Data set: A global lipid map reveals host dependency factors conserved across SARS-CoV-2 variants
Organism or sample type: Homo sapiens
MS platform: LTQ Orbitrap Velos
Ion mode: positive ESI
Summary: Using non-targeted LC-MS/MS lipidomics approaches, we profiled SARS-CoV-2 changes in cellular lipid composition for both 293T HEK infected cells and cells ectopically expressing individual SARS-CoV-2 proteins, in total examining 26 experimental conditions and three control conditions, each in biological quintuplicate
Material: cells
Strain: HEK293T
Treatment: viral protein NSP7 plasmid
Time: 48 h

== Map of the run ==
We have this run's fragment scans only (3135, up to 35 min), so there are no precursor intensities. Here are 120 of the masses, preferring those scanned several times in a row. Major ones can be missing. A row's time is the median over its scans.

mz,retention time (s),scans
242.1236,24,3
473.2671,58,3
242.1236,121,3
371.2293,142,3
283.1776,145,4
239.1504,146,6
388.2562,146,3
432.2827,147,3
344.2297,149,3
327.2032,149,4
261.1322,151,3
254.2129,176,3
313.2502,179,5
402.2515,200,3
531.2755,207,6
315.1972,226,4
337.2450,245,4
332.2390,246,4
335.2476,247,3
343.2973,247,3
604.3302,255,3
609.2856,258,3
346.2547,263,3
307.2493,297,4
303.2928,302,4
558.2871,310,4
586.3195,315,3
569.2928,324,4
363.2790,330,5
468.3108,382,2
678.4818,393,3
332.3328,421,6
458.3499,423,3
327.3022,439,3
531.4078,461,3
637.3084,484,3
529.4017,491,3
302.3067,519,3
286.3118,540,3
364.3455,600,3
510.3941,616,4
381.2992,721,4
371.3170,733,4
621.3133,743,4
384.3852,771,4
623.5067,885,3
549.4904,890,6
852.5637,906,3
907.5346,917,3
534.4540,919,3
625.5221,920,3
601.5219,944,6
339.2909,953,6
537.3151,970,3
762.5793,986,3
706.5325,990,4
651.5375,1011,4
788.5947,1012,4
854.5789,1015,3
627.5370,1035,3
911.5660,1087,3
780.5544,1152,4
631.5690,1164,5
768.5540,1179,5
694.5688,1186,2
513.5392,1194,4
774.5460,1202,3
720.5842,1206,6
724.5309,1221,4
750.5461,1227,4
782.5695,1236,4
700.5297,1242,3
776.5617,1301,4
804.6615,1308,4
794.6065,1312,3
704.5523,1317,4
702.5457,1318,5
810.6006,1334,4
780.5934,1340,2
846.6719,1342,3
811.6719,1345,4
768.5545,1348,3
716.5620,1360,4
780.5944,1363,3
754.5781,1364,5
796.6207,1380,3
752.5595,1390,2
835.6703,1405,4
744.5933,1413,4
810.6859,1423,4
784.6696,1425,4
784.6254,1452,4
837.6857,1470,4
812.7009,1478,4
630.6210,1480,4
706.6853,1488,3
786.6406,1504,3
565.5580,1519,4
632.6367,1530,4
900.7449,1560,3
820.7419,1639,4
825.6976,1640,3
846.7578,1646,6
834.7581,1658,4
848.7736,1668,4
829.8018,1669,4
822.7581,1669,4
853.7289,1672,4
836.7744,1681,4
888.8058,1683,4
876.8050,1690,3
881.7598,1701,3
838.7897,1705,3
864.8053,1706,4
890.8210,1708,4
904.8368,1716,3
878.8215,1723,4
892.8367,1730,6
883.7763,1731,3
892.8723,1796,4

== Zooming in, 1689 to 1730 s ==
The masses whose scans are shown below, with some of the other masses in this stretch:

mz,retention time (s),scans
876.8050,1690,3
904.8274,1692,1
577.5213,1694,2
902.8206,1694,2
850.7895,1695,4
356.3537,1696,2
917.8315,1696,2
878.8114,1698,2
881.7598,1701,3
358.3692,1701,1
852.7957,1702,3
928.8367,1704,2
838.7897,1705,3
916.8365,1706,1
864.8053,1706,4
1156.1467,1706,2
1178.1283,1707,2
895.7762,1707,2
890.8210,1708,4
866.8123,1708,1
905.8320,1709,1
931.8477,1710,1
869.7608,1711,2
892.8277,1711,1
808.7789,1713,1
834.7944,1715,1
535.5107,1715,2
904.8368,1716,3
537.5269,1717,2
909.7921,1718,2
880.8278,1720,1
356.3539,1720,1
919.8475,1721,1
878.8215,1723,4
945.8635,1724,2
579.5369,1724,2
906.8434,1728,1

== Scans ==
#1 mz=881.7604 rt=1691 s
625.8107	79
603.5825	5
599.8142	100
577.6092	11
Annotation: The ion is C55H102NaO6+. A better scan would help confirm this. Much of the strong signal is not assigned to this ion.

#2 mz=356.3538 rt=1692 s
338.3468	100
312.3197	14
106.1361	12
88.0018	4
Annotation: The ion is C22H46NO2+.

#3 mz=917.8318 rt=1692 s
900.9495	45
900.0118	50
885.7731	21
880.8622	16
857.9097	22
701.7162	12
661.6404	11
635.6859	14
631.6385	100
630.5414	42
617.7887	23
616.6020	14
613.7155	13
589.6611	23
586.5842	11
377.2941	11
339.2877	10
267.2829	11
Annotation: Best ion formula, uncertain: C57H109N2O6+. Another ion of the same compound would help confirm this.

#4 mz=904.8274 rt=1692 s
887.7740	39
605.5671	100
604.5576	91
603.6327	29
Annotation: The ion is C57H108NO6+. The selected precursor is its M+2 isotope peak.

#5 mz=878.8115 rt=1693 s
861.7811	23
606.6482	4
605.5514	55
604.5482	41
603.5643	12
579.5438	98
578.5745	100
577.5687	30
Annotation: Best ion formula, uncertain: C55H106NO6+. The selected precursor is its M+2 isotope peak.

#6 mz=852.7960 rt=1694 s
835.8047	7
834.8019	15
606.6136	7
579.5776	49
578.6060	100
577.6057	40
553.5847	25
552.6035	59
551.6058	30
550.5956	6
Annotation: Best ion formula, uncertain: C53H104NO6+. The selected precursor is its M+2 isotope peak.

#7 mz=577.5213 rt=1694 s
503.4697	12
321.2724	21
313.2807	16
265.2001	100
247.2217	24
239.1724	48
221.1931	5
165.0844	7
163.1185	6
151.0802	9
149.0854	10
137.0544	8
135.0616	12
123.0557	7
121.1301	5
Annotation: The ion is C37H69O4+. A better scan would help confirm this. Much of the strong signal is not assigned to this ion.

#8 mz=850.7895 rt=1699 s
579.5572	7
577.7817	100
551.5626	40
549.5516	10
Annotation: Best ion formula, uncertain: C53H104NO6+.

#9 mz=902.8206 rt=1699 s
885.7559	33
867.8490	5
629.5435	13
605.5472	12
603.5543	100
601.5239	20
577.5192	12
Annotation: Best ion formula, uncertain: C57H108NO6+.

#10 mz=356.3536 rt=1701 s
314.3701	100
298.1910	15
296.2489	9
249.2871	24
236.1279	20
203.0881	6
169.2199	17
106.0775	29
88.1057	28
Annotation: Best ion formula, uncertain: C22H46NO2+. Much of the strong signal is not assigned to this ion.

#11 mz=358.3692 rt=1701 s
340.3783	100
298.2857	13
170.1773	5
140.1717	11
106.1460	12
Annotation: Best ion formula, uncertain: C22H48NO2+.

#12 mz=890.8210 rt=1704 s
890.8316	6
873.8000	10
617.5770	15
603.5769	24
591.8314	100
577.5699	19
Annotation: Best ion formula, uncertain: C56H108NO6+. Much of the strong signal is not assigned to this ion.

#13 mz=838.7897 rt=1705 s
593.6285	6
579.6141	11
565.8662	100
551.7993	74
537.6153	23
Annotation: Best ion formula, uncertain: C52H104NO6+. Much of the strong signal is not assigned to this ion.

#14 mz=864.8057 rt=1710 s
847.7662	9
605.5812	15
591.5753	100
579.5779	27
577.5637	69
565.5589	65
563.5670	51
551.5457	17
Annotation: The ion is C54H106NO6+. Confidence 0.97. Likely class: Glycerolipids. A better scan would help confirm this.

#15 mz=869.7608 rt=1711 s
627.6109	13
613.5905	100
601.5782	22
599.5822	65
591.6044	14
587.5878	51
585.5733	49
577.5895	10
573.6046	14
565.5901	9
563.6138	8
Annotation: The ion is C54H102NaO6+. A better scan would help confirm this.

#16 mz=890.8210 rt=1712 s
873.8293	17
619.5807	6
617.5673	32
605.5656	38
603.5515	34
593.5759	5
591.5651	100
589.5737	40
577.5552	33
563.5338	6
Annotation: The ion is C56H108NO6+. A better scan would help confirm this.

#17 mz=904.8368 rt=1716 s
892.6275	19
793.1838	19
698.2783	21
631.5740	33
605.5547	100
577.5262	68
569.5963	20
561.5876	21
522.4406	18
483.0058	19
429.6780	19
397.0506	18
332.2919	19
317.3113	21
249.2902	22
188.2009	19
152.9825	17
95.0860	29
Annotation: The ion is C57H110NO6+.

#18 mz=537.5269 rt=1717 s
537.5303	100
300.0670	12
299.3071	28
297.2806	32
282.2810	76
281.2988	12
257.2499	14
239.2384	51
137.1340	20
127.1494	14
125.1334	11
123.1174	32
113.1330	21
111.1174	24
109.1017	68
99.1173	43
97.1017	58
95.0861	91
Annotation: Fragments with one fitting formula: 123.1174 C9H15+, 109.1017 C8H13+, 99.1173 C7H15+, 97.1017 C7H13+, 95.0861 C7H11+.

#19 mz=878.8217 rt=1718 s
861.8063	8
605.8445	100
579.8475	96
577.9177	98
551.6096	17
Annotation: Best ion formula, uncertain: C55H108NO6+. Much of the strong signal is not assigned to this ion.

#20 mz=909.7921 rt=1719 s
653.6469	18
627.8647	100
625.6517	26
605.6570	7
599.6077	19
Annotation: The ion is C57H106NaO6+. A better scan would help confirm this.

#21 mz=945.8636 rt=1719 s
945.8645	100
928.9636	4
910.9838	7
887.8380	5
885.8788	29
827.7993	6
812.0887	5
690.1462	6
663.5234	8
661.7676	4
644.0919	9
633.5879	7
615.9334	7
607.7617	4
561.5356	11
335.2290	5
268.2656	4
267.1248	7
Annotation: Best ion formula, uncertain: C59H113N2O6+. Another ion of the same compound would help confirm this.

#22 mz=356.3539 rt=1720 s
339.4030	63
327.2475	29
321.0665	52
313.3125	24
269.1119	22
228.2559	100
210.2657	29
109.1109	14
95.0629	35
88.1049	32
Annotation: The ion is C22H46NO2+.

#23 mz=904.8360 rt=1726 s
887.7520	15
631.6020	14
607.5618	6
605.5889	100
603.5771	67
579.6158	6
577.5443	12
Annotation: Ion C57H110NO6+, likely [M+NH4]+ of C57H106O6; structure open. Confidence 0.93. Likely class: Glycerolipids. A better scan would help confirm this.

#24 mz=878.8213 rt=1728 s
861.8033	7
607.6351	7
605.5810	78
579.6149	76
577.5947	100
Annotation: Best ion formula, uncertain: C55H108NO6+. A better scan would help confirm this.

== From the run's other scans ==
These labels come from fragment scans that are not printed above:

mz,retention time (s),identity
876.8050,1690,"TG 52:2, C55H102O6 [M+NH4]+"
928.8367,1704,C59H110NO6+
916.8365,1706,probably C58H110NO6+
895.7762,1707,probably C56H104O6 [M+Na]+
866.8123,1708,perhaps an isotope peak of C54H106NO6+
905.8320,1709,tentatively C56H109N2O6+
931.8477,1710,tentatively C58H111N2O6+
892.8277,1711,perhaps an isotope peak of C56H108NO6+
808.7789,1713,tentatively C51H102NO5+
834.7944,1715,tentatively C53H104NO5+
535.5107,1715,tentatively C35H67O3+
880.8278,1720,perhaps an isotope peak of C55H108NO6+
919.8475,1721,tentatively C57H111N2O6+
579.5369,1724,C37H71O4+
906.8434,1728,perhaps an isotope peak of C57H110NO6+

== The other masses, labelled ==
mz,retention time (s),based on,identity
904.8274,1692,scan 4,perhaps an isotope peak of C57H108NO6+
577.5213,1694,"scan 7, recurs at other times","probably C37H69O4+ (the spectrum may be mixed) (perhaps background, or a peak's tail)"
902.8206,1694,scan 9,tentatively C57H108NO6+
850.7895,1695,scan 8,tentatively C53H104NO6+
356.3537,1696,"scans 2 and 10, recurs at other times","probably C22H46NO2+ (perhaps background, or a peak's tail)"
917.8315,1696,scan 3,tentatively C57H109N2O6+
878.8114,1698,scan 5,perhaps an isotope peak of C55H106NO6+
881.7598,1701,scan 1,probably C55H102NaO6+ (the spectrum may be mixed)
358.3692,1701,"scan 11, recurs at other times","tentatively C22H48NO2+ (perhaps background, or a peak's tail)"
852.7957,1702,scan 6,perhaps an isotope peak of C53H104NO6+
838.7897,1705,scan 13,tentatively C52H104NO6+ (the spectrum may be mixed)
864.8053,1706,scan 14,probably C54H106NO6+
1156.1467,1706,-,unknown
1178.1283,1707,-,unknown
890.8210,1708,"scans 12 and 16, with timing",probably [M+NH4]+ of the molecule that gives 895.7762 (C56H104O6)
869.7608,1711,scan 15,probably C54H102NaO6+
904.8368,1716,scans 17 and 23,probably C57H106O6 [M+NH4]+
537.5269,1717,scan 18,unknown
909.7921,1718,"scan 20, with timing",probably [M+Na]+ of the molecule that gives 904.8368 (C57H106O6)
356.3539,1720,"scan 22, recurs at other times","probably C22H46NO2+ (perhaps background, or a peak's tail)"
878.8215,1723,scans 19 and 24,tentatively C55H108NO6+ (the spectrum may be mixed)
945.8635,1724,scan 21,tentatively C59H113N2O6+

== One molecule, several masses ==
- At 1707 s, 2 masses probably come from one molecule, C56H104O6: 895.7762 [M+Na]+ and 890.8210 [M+NH4]+.
- At 1716 s, 2 masses probably come from one molecule, C57H106O6: 904.8368 [M+NH4]+ and 909.7921 [M+Na]+.